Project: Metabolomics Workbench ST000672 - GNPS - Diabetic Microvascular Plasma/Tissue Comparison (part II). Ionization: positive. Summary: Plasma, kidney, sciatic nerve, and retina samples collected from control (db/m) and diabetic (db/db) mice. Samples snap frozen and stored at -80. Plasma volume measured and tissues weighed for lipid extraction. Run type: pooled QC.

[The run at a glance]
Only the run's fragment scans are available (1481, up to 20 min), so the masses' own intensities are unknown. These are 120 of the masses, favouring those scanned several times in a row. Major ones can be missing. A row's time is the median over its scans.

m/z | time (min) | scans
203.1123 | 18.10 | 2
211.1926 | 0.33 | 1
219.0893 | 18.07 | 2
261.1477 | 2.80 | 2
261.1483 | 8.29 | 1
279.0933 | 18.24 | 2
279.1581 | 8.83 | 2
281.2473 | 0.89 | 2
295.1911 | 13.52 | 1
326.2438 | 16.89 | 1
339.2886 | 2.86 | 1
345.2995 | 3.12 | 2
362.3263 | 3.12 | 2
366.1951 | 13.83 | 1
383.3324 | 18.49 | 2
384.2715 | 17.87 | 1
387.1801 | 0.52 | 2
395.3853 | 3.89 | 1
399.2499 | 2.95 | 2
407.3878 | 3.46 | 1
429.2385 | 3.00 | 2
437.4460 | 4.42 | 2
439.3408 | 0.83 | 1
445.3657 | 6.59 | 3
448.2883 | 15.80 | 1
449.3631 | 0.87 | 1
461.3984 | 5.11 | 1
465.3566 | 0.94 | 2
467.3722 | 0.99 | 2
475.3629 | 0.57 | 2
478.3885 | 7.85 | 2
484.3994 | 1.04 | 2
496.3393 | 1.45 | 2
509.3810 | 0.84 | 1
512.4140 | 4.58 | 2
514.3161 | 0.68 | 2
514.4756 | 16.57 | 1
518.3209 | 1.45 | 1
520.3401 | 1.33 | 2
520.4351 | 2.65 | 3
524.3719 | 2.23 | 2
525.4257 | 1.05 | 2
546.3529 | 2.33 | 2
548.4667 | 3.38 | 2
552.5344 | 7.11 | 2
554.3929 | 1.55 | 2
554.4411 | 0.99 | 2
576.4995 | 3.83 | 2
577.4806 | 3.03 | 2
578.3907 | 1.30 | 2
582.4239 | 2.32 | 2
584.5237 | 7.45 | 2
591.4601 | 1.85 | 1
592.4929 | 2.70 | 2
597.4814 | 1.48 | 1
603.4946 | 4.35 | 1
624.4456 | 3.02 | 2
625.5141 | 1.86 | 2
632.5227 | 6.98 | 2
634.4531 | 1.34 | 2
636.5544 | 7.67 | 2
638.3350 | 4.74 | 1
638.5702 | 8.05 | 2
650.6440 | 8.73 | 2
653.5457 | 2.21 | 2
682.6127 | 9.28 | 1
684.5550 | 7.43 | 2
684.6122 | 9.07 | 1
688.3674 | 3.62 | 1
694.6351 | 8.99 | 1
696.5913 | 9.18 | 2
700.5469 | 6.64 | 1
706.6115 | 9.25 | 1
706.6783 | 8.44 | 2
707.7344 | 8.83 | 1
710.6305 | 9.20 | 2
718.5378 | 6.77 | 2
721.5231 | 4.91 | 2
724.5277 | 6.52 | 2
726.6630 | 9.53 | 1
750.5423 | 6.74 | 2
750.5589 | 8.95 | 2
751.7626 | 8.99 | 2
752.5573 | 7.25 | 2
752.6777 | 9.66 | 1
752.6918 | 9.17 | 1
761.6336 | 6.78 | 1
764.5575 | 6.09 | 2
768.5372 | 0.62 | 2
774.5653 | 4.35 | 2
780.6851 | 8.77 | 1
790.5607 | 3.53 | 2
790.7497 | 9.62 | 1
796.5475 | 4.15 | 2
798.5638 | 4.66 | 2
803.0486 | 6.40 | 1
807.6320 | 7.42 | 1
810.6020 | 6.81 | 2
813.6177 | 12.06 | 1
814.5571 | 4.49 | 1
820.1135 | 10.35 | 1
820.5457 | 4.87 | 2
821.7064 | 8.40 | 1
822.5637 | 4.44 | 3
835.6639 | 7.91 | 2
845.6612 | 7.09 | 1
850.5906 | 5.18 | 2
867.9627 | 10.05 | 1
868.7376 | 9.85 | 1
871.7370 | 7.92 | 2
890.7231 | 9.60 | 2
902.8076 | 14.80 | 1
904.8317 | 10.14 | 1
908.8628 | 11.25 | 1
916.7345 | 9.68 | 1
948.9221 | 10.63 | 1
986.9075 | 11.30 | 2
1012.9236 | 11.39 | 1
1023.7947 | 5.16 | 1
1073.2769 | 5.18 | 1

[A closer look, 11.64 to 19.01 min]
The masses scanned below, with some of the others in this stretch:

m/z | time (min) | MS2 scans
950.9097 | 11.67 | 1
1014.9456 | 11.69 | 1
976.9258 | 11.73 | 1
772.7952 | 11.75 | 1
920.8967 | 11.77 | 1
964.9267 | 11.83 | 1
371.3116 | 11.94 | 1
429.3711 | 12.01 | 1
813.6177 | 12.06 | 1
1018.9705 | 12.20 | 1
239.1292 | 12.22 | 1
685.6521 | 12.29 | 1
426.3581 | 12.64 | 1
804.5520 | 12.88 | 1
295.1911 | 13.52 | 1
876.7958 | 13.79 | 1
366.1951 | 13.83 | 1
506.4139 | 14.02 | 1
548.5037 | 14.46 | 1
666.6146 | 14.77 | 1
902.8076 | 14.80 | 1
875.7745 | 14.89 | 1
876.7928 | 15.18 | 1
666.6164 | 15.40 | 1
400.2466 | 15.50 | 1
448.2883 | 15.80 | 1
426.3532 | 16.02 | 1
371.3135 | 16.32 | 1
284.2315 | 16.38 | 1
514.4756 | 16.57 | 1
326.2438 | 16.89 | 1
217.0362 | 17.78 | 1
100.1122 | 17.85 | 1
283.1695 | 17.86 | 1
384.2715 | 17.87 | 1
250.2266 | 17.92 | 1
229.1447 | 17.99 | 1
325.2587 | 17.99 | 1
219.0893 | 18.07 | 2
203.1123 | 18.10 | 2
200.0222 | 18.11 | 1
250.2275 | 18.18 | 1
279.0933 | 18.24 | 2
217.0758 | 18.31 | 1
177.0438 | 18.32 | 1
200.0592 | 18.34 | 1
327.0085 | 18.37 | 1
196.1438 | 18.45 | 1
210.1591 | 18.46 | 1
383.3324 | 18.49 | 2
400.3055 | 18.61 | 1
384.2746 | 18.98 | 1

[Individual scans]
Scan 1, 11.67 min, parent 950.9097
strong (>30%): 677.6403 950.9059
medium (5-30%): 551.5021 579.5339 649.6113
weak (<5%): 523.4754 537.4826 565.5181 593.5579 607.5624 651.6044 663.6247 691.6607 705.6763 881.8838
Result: Fragments: 649.6113 C42H81O4+, 579.5339 C37H71O4+, 551.5021 C35H67O4+. triacylglycerol; TG 57:0; C60H116O6; [M+NH4]+. Only the total of carbons and double bonds is known.

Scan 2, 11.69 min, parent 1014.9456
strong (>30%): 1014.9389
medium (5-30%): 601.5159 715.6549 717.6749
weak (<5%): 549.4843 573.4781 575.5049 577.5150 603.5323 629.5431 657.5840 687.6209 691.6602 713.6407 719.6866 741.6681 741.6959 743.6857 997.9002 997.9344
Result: Assigned ions: 717.6749 C47H89O4+, 713.6407 C47H85O4+, 603.5323 C39H71O4+, 575.5049 C37H67O4+. Ion formula C65H124NO6+; adduct and structure open.

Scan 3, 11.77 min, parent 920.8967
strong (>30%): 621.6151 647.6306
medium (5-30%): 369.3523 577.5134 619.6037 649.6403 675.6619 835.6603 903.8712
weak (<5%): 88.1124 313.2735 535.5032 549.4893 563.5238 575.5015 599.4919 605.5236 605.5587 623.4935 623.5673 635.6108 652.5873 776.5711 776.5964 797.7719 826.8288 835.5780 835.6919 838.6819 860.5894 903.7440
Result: Fragment formulas: 647.6306 C43H83O3+, 621.6151 C41H81O3+. Ion formula probably C59H118NO5+.

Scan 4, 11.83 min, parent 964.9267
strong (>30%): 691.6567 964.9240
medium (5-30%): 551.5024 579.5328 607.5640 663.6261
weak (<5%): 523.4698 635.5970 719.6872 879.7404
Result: Assigned ions: 691.6567 C45H87O4+, 663.6261 C43H83O4+, 579.5328 C37H71O4+. [M+NH4]+ of TG 58:0, C61H118O6 (rule-based lipid annotation). Sum composition; the individual chains are not resolved.

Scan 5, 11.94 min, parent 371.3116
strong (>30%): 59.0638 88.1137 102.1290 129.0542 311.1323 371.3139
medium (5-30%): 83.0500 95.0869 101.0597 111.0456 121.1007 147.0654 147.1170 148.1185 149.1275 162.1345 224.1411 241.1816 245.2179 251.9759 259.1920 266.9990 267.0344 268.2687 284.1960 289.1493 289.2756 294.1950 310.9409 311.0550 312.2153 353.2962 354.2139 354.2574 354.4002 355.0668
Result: Fragments with one fitting formula: 147.1170 C11H15+, 121.1007 C9H13+, 83.0500 C5H7O+.

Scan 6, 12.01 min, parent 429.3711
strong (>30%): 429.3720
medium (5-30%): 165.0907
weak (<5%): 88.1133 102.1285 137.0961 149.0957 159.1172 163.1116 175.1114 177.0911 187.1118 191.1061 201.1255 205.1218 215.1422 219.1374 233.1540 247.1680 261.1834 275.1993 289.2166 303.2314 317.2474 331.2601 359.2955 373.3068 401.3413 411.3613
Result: Ion formula C29H49O2+; adduct and structure open. Likely class: Prenol lipids.

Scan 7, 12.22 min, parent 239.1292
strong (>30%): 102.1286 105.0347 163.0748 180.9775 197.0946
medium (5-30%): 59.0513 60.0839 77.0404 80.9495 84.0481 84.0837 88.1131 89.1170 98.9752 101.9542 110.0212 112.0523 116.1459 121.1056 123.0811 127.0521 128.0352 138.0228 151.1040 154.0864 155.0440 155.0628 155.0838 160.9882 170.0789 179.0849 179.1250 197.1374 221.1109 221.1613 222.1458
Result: Fragments with one fitting formula: 123.0811 C8H11O+, 102.1286 C6H16N+, 88.1131 C5H14N+.

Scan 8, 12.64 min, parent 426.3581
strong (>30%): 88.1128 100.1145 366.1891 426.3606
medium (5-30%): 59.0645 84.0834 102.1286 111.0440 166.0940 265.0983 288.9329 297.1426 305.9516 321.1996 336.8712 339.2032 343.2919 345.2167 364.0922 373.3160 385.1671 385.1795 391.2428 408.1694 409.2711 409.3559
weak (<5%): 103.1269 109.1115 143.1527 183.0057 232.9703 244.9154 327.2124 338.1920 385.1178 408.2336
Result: Fragments with one fitting formula: 102.1286 C6H16N+, 88.1128 C5H14N+.

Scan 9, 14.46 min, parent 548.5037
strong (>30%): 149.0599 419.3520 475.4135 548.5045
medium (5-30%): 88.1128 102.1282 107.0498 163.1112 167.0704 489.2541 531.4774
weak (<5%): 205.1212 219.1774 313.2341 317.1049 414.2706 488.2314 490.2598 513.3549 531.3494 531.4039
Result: Assigned ions: 475.4135 C31H55O3+, 419.3520 C27H47O3+. Ion formula C35H66NO3+; adduct and structure open. Likely class: Fatty Acyls.

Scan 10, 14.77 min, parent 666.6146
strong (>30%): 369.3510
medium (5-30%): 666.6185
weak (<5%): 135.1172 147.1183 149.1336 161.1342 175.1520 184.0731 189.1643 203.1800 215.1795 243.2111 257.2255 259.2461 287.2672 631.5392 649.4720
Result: Lipid: CE 18:2 (C45H76O2, [M+NH4]+).

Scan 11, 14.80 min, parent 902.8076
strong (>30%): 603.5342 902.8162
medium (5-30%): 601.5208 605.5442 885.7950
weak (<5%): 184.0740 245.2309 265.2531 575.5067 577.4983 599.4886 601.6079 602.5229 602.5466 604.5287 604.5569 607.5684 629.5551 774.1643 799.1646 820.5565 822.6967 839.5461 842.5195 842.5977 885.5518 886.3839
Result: Fragments: 603.5342 C39H71O4+, 601.5208 C39H69O4+. Ion formula probably C57H108NO6+.

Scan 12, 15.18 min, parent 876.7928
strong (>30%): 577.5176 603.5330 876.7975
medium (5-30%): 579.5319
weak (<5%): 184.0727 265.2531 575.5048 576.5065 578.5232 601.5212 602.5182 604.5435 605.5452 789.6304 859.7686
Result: Assigned product ions: 603.5330 C39H71O4+, 579.5319 C37H71O4+, 577.5176 C37H69O4+. C55H106NO6+; most likely C55H102O6 as [M+NH4]+. No structure assigned. Likely class: Glycerolipids.

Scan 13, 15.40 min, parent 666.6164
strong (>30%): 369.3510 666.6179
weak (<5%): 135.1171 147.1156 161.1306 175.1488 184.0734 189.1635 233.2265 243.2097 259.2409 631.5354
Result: Lipid: CE 18:2 (C45H76O2, [M+NH4]+).

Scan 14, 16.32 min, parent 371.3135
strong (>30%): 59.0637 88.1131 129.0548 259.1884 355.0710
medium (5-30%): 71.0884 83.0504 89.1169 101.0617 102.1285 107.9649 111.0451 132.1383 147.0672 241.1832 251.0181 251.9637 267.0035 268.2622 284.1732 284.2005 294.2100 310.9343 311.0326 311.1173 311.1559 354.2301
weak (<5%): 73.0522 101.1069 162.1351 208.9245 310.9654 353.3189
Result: Fragments with one fitting formula: 132.1383 C7H18NO+, 111.0451 C6H7O2+, 102.1285 C6H16N+, 88.1131 C5H14N+.

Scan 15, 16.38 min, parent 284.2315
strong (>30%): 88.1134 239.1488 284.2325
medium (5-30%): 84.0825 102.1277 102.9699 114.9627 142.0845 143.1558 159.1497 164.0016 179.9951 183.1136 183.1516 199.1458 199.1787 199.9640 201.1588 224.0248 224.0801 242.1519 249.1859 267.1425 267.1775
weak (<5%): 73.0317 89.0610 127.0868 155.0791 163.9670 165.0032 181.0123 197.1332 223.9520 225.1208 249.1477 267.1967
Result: Fragments with one fitting formula: 159.1497 C8H19N2O+, 102.1277 C6H16N+.

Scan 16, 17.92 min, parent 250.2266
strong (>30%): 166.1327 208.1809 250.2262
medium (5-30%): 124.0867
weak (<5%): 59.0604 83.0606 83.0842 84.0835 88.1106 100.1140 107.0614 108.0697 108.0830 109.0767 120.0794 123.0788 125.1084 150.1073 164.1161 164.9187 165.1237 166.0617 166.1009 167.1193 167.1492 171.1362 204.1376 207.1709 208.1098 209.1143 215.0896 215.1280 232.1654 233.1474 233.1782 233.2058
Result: Mass differences fit C3H6 to 208.1809. Fragments with one fitting formula: 124.0867 C6H10N3+.

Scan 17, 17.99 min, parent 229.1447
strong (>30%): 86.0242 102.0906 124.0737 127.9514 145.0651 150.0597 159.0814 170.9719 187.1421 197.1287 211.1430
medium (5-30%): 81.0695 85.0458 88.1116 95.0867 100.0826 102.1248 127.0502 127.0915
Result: Fragments with one fitting formula: 95.0867 C7H11+, 88.1116 C5H14N+, 81.0695 C6H9+.

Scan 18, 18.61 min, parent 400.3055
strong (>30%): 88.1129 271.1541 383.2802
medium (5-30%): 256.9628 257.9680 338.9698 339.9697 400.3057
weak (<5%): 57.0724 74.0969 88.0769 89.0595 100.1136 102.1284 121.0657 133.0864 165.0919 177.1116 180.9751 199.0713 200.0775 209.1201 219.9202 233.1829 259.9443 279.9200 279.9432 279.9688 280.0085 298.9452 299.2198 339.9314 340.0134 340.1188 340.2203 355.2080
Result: Peaks explained: 383.2802 C22H39O5+, 271.1541 C14H23O5+, 165.0919 C10H13O2+, 121.0657 C8H9O+. Ion formula C22H42NO5+; adduct and structure open.

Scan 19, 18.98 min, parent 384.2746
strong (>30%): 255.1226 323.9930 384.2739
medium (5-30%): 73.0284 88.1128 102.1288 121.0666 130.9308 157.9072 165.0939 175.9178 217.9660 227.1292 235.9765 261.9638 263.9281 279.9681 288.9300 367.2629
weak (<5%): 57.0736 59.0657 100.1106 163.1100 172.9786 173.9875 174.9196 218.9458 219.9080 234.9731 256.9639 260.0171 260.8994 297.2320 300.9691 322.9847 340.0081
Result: Fragments with one fitting formula: 102.1288 C6H16N+, 88.1128 C5H14N+, 73.0284 C3H5O2+.

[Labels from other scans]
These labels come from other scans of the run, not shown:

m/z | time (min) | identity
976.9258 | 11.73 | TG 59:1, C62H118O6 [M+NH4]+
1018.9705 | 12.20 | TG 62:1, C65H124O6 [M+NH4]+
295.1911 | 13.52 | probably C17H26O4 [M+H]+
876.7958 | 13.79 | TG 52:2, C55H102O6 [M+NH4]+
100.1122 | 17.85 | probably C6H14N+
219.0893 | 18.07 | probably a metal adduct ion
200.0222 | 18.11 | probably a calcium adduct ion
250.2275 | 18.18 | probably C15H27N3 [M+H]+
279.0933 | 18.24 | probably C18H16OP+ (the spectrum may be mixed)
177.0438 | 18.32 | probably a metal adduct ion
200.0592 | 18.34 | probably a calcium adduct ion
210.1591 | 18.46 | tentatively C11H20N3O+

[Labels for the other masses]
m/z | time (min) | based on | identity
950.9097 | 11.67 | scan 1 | TG 57:0, C60H116O6 [M+NH4]+
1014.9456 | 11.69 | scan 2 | probably C65H124NO6+
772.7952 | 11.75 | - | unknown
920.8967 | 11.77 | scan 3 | tentatively C59H118NO5+
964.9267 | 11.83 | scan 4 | TG 58:0, C61H118O6 [M+NH4]+
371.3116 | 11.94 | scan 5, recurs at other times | unknown (perhaps background, or a peak's tail)
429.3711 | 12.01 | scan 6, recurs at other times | C29H49O2+ (perhaps background, or a peak's tail)
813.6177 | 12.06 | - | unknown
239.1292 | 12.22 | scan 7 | unknown
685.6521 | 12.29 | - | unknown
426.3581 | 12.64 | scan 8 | unknown
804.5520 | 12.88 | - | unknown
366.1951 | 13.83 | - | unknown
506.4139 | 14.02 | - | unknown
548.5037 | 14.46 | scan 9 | C35H66NO3+
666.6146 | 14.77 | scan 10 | CE 18:2, C45H76O2 [M+NH4]+
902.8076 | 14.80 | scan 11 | tentatively C57H108NO6+
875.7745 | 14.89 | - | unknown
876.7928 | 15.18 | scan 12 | probably C55H102O6 [M+NH4]+
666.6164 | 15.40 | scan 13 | CE 18:2, C45H76O2 [M+NH4]+
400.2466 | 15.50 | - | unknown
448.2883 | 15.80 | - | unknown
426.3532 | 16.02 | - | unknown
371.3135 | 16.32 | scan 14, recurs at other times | unknown (perhaps background, or a peak's tail)
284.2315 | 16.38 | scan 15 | unknown
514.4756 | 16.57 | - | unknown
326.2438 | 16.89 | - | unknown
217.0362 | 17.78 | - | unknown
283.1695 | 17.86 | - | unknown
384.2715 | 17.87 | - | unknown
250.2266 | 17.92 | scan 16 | unknown
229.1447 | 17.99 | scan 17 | unknown
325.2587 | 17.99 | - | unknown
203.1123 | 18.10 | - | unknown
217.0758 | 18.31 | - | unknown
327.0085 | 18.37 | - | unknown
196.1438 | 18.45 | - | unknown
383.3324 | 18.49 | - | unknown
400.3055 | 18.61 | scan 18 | C22H42NO5+
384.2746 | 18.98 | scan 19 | unknown